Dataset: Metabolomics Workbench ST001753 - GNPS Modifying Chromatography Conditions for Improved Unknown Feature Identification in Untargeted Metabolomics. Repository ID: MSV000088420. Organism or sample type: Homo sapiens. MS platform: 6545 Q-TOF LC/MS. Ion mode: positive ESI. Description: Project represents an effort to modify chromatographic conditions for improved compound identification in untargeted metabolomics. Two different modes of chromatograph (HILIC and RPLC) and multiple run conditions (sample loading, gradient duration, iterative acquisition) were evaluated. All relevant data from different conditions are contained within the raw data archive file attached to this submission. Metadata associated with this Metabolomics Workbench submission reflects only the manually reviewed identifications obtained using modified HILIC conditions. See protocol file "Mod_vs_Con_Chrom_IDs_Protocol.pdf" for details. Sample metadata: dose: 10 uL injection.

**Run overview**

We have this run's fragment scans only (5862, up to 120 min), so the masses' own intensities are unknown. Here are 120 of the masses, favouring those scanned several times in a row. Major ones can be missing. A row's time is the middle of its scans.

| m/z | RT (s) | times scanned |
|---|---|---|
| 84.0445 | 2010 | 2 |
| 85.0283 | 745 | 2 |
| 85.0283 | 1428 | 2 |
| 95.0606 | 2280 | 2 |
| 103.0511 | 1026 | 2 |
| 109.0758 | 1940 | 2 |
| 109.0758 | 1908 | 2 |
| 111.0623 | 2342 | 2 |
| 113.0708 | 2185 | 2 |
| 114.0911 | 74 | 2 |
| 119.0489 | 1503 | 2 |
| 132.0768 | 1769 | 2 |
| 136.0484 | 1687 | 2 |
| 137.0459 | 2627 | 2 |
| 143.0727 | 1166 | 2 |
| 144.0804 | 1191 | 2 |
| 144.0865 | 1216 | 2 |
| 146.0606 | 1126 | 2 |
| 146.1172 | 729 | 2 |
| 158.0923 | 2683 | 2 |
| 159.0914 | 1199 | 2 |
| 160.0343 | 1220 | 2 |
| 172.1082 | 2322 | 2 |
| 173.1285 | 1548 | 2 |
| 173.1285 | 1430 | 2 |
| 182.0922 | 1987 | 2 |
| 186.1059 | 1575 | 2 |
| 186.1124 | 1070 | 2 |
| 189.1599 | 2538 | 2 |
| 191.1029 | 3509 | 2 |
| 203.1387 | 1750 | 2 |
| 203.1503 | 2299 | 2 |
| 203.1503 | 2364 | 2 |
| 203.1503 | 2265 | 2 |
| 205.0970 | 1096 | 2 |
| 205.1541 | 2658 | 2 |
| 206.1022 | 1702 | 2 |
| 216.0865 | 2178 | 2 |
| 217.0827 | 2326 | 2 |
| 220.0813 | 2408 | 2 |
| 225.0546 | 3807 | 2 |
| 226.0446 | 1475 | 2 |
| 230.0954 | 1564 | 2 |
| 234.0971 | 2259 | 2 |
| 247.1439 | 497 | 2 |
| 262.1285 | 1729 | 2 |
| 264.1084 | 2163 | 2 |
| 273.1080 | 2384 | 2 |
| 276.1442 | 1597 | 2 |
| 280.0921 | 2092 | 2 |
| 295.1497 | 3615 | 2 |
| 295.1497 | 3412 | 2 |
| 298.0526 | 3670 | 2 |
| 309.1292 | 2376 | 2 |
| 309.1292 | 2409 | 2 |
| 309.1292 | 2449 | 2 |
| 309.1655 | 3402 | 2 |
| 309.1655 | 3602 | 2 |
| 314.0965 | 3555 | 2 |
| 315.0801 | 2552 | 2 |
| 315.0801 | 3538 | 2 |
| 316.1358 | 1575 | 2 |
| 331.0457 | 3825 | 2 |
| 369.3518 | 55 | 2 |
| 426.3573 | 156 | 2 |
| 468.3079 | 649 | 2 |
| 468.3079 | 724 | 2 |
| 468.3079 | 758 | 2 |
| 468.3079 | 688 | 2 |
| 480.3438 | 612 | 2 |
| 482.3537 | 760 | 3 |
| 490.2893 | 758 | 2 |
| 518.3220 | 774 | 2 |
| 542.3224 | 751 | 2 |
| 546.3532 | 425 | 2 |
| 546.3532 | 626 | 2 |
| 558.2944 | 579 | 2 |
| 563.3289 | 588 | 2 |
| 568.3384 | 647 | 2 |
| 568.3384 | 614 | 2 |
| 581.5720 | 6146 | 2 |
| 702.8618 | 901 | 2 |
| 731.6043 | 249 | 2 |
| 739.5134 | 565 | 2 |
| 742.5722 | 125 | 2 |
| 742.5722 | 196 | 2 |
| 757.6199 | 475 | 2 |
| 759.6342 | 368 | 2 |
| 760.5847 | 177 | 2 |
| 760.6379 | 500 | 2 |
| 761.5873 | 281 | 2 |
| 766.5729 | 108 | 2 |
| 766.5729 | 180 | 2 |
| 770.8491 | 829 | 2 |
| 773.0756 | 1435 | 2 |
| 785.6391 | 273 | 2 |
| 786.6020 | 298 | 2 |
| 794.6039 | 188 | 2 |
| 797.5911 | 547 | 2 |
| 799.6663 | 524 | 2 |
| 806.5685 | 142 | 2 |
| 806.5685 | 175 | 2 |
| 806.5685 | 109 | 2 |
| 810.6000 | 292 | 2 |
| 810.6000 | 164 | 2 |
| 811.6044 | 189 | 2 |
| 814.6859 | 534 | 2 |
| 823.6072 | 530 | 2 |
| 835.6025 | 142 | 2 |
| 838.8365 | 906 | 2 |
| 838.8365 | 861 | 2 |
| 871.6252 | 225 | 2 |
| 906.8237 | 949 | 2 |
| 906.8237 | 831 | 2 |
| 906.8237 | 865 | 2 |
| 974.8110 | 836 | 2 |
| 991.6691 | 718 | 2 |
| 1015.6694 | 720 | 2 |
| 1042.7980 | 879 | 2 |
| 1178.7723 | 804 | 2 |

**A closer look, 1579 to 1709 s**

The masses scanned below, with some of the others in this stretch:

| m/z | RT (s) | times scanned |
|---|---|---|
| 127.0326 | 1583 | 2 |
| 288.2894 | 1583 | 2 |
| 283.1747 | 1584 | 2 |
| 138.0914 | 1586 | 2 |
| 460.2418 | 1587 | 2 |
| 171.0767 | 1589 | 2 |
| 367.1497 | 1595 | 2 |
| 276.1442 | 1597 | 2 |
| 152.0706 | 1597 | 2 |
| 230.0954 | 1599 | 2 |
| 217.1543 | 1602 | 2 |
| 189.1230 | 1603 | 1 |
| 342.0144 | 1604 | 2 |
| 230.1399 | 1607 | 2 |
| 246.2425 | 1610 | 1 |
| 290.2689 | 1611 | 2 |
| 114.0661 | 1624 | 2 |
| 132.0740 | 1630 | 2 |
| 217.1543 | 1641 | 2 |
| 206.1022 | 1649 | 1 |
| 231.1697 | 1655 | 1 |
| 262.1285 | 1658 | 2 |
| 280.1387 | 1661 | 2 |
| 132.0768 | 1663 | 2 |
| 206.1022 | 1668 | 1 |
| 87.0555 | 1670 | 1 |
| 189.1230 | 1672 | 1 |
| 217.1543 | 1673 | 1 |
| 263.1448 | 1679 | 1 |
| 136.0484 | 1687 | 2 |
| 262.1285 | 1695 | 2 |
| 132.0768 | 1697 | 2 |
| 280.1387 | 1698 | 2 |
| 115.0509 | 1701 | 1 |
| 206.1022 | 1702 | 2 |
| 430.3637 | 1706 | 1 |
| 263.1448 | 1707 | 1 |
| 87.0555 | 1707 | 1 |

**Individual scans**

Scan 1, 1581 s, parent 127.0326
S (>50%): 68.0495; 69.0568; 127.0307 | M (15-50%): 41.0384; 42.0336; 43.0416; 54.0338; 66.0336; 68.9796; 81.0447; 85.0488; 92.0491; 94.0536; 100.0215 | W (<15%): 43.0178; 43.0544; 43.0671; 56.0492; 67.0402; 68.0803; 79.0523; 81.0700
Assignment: Ranked ion formulas (unconfirmed): C5H7N2S+ 0.81. If right, neutral C5H6N2S, [M+H]+. Under C5H7N2S+: fragment formulas: 100.0215 C4H6NS+, 81.0447 C4H5N2+, 68.9796 C3HS+, 68.0495 C4H6N+, 66.0336 C4H4N+, 56.0492 C3H6N+, 54.0338 C3H4N+, 42.0336 C2H4N+, 41.0384 C3H5+. Precursor loses HCN to 100.0215.

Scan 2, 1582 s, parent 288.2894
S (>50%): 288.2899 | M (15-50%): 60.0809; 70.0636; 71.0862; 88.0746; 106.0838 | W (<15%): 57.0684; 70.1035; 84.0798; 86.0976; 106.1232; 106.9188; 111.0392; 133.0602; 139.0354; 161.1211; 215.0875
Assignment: Composition C17H38NO2+; not identified further.

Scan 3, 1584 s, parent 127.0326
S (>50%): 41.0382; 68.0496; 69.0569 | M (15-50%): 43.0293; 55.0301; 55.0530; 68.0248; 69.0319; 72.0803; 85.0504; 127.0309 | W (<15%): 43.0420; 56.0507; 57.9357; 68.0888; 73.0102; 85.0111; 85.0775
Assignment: [M+H]+ of C5H6N2S; best candidate, uncertain: 4-ethenyl-1,3-dihydroimidazole-2-thione, C=Cc1c[nH]c(=S)[nH]1. A better scan would help confirm this.
Peaks:
41.0382 C3H5+ loss of C2H2N2S
68.0496 C4H6N+ loss of CHNS
73.0102 C3H5S+ loss of C2H2N2
85.0111 C4H5S+ loss of CH2N2
127.0309 C5H7N2S+ precursor
Structure candidates for C5H6N2S [M+H]+, most likely first:
0.53 4-ethenyl-1,3-dihydroimidazole-2-thione, C=Cc1c[nH]c(=S)[nH]1
0.04 C=c1[nH]c(=S)[nH]c1=C (in silico)
0.03 5-isothiocyanato-3,4-dihydro-2H-pyrrole, S=C=NC1=NCCC1
0.40 none of these

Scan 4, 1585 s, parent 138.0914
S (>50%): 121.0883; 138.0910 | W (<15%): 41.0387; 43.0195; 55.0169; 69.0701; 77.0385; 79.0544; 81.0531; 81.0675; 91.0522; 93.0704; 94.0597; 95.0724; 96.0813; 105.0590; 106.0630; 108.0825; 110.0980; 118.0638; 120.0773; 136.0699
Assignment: Ion C8H12NO+, likely [M+H]+ of C8H11NO; structure open.
Peaks:
41.0387 C3H5+ loss of C5H7NO
69.0701 C5H9+ loss of C3H3NO
77.0385 C6H5+ loss of C2H7NO
79.0544 C6H7+ loss of C2H5NO
96.0813 C6H10N+ loss of C2H2O
121.0883 C8H11N+•
138.0910 C8H12NO+ precursor
Structure candidates, most likely first:
0.25 2,4,6-Trimethylpyridine 1-oxide, Cc1cc(C)[n+]([O-])c(C)c1 as [M+H]+
0.13 1-hydroxy-2,4,5-trimethylpyridin-1-ium, Cc1cc(C)[n+](O)cc1C as [M]+
0.09 1-hydroxy-2,3,6-trimethylpyridin-1-ium, Cc1ccc(C)[n+](O)c1C as [M]+
0.07 1-hydroxy-2,3,4-trimethylpyridin-1-ium, Cc1cc[n+](O)c(C)c1C as [M]+
0.04 2,3,5-trimethyl-1-oxidopyridin-1-ium, Cc1cc(C)c(C)[n+]([O-])c1 as [M+H]+
0.42 none of these

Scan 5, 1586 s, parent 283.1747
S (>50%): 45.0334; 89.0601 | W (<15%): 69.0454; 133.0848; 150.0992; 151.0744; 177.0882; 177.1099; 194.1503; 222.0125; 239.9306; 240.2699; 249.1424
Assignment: Tentative composition C12H27O7+. Another ion of the same compound would help confirm this.
Peaks:
45.0334 C2H5O+
89.0601 C4H9O2+ loss of C8H18O5
133.0848 C6H13O3+ loss of C6H14O4

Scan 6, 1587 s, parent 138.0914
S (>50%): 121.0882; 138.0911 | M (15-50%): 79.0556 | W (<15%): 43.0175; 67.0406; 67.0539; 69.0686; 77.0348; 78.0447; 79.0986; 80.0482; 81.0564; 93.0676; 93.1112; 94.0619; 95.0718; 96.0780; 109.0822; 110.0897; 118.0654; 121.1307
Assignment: Composition C8H12NO+; not identified further. A better scan would help confirm this.
Peaks:
67.0539 C5H7+ loss of C3H5NO
121.0882 C8H11N+•
138.0911 C8H12NO+ precursor
Structure candidates, most likely first:
0.15 2,4,6-Trimethylpyridine 1-oxide, Cc1cc(C)[n+]([O-])c(C)c1 as [M+H]+
0.08 1-hydroxy-3,4,5-trimethylpyridin-1-ium, Cc1c[n+](O)cc(C)c1C as [M]+
0.08 1-hydroxy-2,3,4-trimethylpyridin-1-ium, Cc1cc[n+](O)c(C)c1C as [M]+
0.08 1-hydroxy-2,3,6-trimethylpyridin-1-ium, Cc1ccc(C)[n+](O)c1C as [M]+
0.04 2,4,5-trimethyl-1-oxidopyridin-1-ium, Cc1cc(C)[n+]([O-])cc1C as [M+H]+
0.57 none of these

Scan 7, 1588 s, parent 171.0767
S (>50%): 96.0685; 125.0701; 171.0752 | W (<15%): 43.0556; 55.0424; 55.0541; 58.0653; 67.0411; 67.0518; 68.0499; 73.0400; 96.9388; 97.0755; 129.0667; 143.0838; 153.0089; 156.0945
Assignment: [M+H]+ of C7H10N2O3; best candidate, uncertain: 1-methyl-5-imidazolelactic acid, Cn1cncc1CC(O)C(=O)O. Likely class: Azoles.
Peaks:
55.0541 C4H7+ loss of C3H4N2O3
58.0653 C3H8N+ loss of C4H3NO3
68.0499 C4H6N+ loss of C3H5NO3
73.0400 C2H5N2O+ loss of C5H6O2
97.0755 C5H9N2+ loss of C2H2O3
125.0701 C6H9N2O+ loss of CH2O2
129.0667 C5H9N2O2+ loss of C2H2O
171.0752 C7H11N2O3+ precursor
Structure candidates for C7H10N2O3 [M+H]+, most likely first:
0.53 1-methyl-5-imidazolelactic acid, Cn1cncc1CC(O)C(=O)O
0.07 2-hydroxy-3-(1-methylimidazol-4-yl)propanoic acid, Cn1cnc(CC(O)C(=O)O)c1
0.40 none of these

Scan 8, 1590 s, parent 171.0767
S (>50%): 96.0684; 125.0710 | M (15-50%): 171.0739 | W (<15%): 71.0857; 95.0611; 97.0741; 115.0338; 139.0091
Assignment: [M+H]+ of C7H10N2O3; best candidate, uncertain: 1-methyl-5-imidazolelactic acid, Cn1cncc1CC(O)C(=O)O. Likely class: Azoles.
Peaks:
125.0710 C6H9N2O+ loss of CH2O2
Structure candidates for C7H10N2O3 [M+H]+, most likely first:
0.55 1-methyl-5-imidazolelactic acid, Cn1cncc1CC(O)C(=O)O
0.07 2-hydroxy-3-(1-methylimidazol-4-yl)propanoic acid, Cn1cnc(CC(O)C(=O)O)c1
0.38 none of these

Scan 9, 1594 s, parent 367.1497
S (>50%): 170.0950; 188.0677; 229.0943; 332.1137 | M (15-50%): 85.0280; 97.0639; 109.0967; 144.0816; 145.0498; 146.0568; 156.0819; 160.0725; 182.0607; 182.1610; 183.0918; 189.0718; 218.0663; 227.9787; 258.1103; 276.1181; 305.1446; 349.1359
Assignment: Ion C17H23N2O7+, likely [M+H]+ of C17H22N2O7; structure open.
Peaks:
85.0280 C4H5O2+
97.0639 C6H9O+
145.0498 C6H9O4+
182.0607 C12H8NO+
183.0918 C12H11N2+ loss of C5H12O7
218.0663 C8H12NO6+ loss of C9H11NO
229.0943 C10H15NO5+•
258.1103 C12H18O6+•
332.1137 C17H18NO6+ loss of H2O + NH3
Structure candidates for C17H22N2O7 [M+H]+, most likely first:
0.32 1-beta-D-Glucopyranosyl-L-tryptophan, NC(Cc1cn(C2OC(CO)C(O)C(O)C2O)c2ccccc12)C(=O)O
0.68 none of these

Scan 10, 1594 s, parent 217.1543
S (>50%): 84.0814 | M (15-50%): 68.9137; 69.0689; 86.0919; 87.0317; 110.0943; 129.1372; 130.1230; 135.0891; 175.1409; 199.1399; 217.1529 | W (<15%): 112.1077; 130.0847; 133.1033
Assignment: Ion C10H21N2O3+, likely [M+H]+ of C10H20N2O3; structure open.
Peaks:
69.0689 C5H9+ loss of C5H12N2O3
84.0814 C5H10N+ loss of C5H11NO3
130.1230 C7H16NO+ loss of C3H5NO2
217.1529 C10H21N2O3+ precursor
Structure candidates for C10H20N2O3 [M+H]+, most likely first:
0.15 N2-acetyl,N6,N6-dimethyllysine, CC(=O)NC(CCCCN(C)C)C(=O)O
0.03 CC(=O)CN(C)CCCCC(N)C(=O)O (in silico)
0.82 none of these

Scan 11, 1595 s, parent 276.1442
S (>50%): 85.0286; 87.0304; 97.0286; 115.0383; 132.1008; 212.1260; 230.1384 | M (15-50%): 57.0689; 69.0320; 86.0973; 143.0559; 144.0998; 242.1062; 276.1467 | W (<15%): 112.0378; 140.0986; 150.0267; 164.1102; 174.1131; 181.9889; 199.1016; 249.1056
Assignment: Composition C12H22NO6+; not identified further.
Peaks:
57.0689 C4H9+
85.0286 C4H5O2+ loss of C8H17NO4
86.0973 C5H12N+ loss of C7H10O6
97.0286 C5H5O2+ loss of C7H17NO4
115.0383 C5H7O3+ loss of C7H15NO3
132.1008 C6H14NO2+ loss of C6H8O4
174.1131 C8H16NO3+ loss of C4H6O3
230.1384 C11H20NO4+ loss of CH2O2
276.1467 C12H22NO6+ precursor

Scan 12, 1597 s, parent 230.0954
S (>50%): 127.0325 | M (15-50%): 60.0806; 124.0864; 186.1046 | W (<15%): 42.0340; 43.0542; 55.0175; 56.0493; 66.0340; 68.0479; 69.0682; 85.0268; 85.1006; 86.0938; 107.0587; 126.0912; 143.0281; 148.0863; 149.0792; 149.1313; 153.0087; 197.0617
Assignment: Tentative: Ergothioneine (C9H16N3O2S, [M]+), C[N+](C)(C)C(Cc1c[nH]c(=S)[nH]1)C(=O)O, or a close isomer. (Organic acids and derivatives / Carboxylic acids and derivatives).
Peaks:
60.0806 C3H10N+ loss of C6H6N2O2S
127.0325 C5H7N2S+ loss of C4H9NO2
143.0281 C5H7N2OS+ loss of C4H9NO

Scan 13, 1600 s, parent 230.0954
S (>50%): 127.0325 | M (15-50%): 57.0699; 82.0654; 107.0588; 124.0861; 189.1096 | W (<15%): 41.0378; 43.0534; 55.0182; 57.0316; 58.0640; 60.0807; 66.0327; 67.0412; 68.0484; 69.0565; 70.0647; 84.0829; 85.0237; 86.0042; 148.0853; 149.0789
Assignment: Composition C9H16N3O2S+; not identified further. Likely class: Carboxylic acids and derivatives. A better scan would help confirm this.
Peaks:
41.0378 C3H5+ loss of C6H11N3O2S
55.0182 C3H3O+ loss of C6H13N3OS
57.0699 C4H9+ loss of C5H7N3O2S
60.0807 C3H10N+ loss of C6H6N2O2S
70.0647 C4H8N+ loss of C5H8N2O2S
82.0654 C5H8N+ loss of C4H8N2O2S
124.0861 C6H10N3+ loss of C3H6O2S
127.0325 C5H7N2S+ loss of C4H9NO2

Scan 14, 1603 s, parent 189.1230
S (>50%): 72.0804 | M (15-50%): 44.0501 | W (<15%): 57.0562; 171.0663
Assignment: Ion C8H17N2O3+, likely [M+H]+ of C8H16N2O3; structure open. Likely class: Carboxylic acids and derivatives.
Peaks:
44.0501 C2H6N+ loss of C6H11NO3
72.0804 C4H10N+ loss of C4H7NO3
Structure candidates for C8H16N2O3 [M+H]+, most likely first:
0.28 Ala-Val, CC(N)C(=O)NC(C(=O)O)C(C)C
0.11 Val-L-Ala, CC(NC(=O)C(N)C(C)C)C(=O)O
0.61 none of these

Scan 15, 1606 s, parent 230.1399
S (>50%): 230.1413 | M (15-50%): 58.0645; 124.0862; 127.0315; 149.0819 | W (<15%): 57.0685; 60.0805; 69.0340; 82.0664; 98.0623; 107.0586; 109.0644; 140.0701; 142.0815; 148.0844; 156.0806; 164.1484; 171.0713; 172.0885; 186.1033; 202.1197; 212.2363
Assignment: By mass alone: 156.0806 C11H10N+, 149.0819 C7H9N4+, 124.0862 C6H10N3+, 69.0340 C4H5O+, 60.0805 C3H10N+, 58.0645 C3H8N+.

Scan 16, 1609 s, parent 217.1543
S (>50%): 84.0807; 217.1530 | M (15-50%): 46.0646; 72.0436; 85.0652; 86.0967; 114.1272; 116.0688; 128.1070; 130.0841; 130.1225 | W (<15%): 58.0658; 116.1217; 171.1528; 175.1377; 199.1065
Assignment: Ion C10H21N2O3+, likely [M+H]+ of C10H20N2O3; structure open.
Peaks:
46.0646 C2H8N+ loss of C8H13NO3
72.0436 C3H6NO+ loss of C7H15NO2
84.0807 C5H10N+ loss of C5H11NO3
85.0652 C5H9O+ loss of C5H12N2O2
86.0967 C5H12N+ loss of C5H9NO3
114.1272 C7H16N+ loss of C3H5NO3
128.1070 C7H14NO+ loss of C3H7NO2
130.1225 C7H16NO+ loss of C3H5NO2
217.1530 C10H21N2O3+ precursor

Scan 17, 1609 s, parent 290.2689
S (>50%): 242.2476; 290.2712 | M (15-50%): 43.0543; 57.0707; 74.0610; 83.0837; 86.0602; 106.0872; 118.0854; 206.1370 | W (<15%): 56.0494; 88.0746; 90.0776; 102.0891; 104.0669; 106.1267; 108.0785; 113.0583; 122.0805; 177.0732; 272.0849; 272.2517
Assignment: Ranked ion formulas (unconfirmed): C16H36NO3+ 0.51. Under C16H36NO3+: assigned ions: 242.2476 C15H32NO+, 122.0805 C4H12NO3+, 118.0854 C5H12NO2+, 86.0602 C4H8NO+, 57.0707 C4H9+, 56.0494 C3H6N+, 43.0543 C3H7+.

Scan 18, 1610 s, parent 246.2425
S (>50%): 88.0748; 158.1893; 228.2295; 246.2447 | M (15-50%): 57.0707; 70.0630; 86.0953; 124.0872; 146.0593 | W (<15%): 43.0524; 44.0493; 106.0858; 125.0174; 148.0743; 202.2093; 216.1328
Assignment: By mass alone: 106.0858 C4H12NO2+, 44.0493 C2H6N+.

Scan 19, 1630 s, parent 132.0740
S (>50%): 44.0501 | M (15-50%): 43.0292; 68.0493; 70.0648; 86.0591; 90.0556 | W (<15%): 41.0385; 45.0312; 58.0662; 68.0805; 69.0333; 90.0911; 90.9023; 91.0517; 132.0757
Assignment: Unknown.

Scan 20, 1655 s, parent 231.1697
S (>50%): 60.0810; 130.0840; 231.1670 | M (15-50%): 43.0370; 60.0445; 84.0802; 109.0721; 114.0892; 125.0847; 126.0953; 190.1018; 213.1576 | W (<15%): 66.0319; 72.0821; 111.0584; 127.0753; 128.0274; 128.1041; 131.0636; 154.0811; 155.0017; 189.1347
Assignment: By mass alone: 127.0753 C7H11O2+, 84.0802 C5H10N+, 60.0810 C3H10N+, 60.0445 C2H6NO+. Possible markers: 84.0802 (lysine or pipecolate immonium).

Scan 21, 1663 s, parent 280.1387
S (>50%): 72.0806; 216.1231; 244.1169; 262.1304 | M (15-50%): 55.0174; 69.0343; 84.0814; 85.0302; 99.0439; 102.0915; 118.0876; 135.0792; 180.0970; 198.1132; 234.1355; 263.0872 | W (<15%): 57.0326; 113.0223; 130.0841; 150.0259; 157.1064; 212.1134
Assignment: Composition C11H22NO7+; not identified further. Another ion of the same compound would help confirm this.
Peaks:
55.0174 C3H3O+
57.0326 C3H5O+
69.0343 C4H5O+
72.0806 C4H10N+
84.0814 C5H10N+ loss of C6H12O7
99.0439 C5H7O2+ loss of C6H15NO5
102.0915 C5H12NO+ loss of C6H10O6
113.0223 C5H5O3+
212.1134 C7H18NO6+ loss of C4H4O
216.1231 C10H18NO4+ loss of CH2O2 + H2O
244.1169 C11H18NO5+ loss of 2 H2O

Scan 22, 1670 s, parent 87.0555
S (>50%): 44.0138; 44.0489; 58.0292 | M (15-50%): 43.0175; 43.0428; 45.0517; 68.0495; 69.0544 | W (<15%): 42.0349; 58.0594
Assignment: Ion C3H7N2O+, likely [M+H]+ of C3H6N2O; structure open.
Peaks:
43.0175 C2H3O+ loss of CH4N2
44.0138 CH2NO+ loss of C2H5N
44.0489 C2H6N+ loss of HNCO
58.0292 C2H4NO+ loss of CH3N
Structure candidates for C3H6N2O [M+H]+, most likely first:
0.17 1-methyl-1,3-diazetidin-2-one, CN1CNC1=O
0.11 2-Imidazolidinone, O=C1NCCN1
0.72 none of these

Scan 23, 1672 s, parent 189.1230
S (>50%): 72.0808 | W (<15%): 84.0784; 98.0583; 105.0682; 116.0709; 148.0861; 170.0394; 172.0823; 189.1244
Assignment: Ion C8H17N2O3+, likely [M+H]+ of C8H16N2O3; structure open.
Peaks:
72.0808 C4H10N+ loss of C4H7NO3
116.0709 C5H10NO2+ loss of C3H7NO
189.1244 C8H17N2O3+ precursor
Structure candidates for C8H16N2O3 [M+H]+, most likely first:
0.08 Val-L-Ala, CC(NC(=O)C(N)C(C)C)C(=O)O
0.04 NCCCCNC(=O)CC(O)C=O (in silico)
0.88 none of these

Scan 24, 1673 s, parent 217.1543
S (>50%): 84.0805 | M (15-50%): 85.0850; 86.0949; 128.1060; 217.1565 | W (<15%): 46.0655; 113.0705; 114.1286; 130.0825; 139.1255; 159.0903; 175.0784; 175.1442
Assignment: Ion C10H21N2O3+, likely [M+H]+ of C10H20N2O3; structure open. Likely class: Carboxylic acids and derivatives.
Peaks:
46.0655 C2H8N+ loss of C8H13NO3
84.0805 C5H10N+ loss of C5H11NO3
113.0705 C5H9N2O+ loss of C5H12O2
114.1286 C7H16N+ loss of C3H5NO3
128.1060 C7H14NO+ loss of C3H7NO2
175.1442 C8H19N2O2+ loss of C2H2O
217.1565 C10H21N2O3+ precursor
Structure candidates for C10H20N2O3 [M+H]+, most likely first:
0.36 Lys-C4:0, CCCC(=O)NC(CCCCN)C(=O)O
0.64 none of these

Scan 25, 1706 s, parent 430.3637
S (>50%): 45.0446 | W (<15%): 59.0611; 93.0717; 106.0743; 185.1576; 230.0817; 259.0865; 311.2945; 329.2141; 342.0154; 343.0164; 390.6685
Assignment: Ranked ion formulas (unconfirmed): C23H48N3O4+ 0.33.

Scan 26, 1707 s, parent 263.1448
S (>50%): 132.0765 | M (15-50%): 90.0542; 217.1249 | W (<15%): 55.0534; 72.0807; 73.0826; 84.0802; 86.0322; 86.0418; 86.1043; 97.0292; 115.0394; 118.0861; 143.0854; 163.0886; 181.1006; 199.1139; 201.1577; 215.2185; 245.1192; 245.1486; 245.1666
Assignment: Tentative composition C8H19N6O4+. A better scan would help confirm this.
Peaks:
55.0534 C4H7+
84.0802 C5H10N+ loss of C3H9N5O4
90.0542 C3H8NO2+ loss of C5H11N5O2
132.0765 C4H10N3O2+ loss of C4H9N3O2

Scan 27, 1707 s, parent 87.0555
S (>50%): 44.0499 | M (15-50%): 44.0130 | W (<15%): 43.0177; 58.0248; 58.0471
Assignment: Ion C3H7N2O+, likely [M+H]+ of C3H6N2O; structure open.
Peaks:
43.0177 C2H3O+ loss of CH4N2
44.0130 CH2NO+ loss of C2H5N
44.0499 C2H6N+ loss of HNCO
Structure candidates for C3H6N2O [M+H]+, most likely first:
0.18 1-methyl-1,3-diazetidin-2-one, CN1CNC1=O
0.11 2-Imidazolidinone, O=C1NCCN1
0.71 none of these

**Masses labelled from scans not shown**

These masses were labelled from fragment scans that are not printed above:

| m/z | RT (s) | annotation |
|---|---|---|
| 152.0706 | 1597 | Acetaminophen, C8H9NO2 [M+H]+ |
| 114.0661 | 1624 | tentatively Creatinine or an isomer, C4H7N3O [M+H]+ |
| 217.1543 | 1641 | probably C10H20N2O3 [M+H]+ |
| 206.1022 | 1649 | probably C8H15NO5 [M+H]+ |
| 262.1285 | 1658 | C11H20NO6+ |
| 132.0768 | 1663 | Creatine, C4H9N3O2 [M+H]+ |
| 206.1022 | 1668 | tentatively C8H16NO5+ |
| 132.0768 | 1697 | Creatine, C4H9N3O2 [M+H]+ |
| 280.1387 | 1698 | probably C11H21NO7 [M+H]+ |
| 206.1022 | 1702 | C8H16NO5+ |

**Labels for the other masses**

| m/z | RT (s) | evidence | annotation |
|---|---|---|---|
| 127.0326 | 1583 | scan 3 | tentatively 4-ethenyl-1,3-dihydroimidazole-2-thione, C5H6N2S [M+H]+ |
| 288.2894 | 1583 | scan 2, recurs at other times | probably C17H38NO2+ (perhaps background, or a peak's tail) |
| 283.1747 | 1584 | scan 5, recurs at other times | tentatively C12H27O7+ (perhaps background, or a peak's tail) |
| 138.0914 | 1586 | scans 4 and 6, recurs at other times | probably C8H11NO [M+H]+ (perhaps background, or a peak's tail) |
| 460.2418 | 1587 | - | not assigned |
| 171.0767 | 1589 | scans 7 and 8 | tentatively 1-methyl-5-imidazolelactic acid, C7H10N2O3 [M+H]+ |
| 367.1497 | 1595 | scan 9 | probably C17H22N2O7 [M+H]+ |
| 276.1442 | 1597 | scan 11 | C12H22NO6+ |
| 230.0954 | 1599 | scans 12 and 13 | tentatively Ergothioneine or an isomer, C9H16N3O2S [M]+ |
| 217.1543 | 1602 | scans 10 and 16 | probably C10H20N2O3 [M+H]+ |
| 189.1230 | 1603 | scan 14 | probably C8H16N2O3 [M+H]+ |
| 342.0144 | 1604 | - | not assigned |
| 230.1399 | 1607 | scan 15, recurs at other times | not assigned (perhaps background, or a peak's tail) |
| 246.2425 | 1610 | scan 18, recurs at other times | not assigned (perhaps background, or a peak's tail) |
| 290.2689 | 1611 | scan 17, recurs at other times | not assigned (perhaps background, or a peak's tail) |
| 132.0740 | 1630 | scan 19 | not assigned |
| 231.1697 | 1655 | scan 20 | not assigned |
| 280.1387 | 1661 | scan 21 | probably C11H22NO7+ |
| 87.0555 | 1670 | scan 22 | probably C3H6N2O [M+H]+ |
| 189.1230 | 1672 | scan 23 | probably C8H16N2O3 [M+H]+ |
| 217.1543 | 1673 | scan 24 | probably C10H20N2O3 [M+H]+ |
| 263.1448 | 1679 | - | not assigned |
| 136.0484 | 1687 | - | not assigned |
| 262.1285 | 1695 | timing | probably [M+H-H2O]+ of the molecule that gives 280.1387 (C11H21NO7) |
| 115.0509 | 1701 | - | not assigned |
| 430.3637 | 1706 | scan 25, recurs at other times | not assigned (perhaps background, or a peak's tail) |
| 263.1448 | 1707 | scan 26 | tentatively C8H19N6O4+ |
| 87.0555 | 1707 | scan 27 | probably C3H6N2O [M+H]+ |

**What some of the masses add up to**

- At 1698 s, 2 masses probably come from one molecule, C11H21NO7: 280.1387 [M+H]+ and 262.1285 [M+H-H2O]+.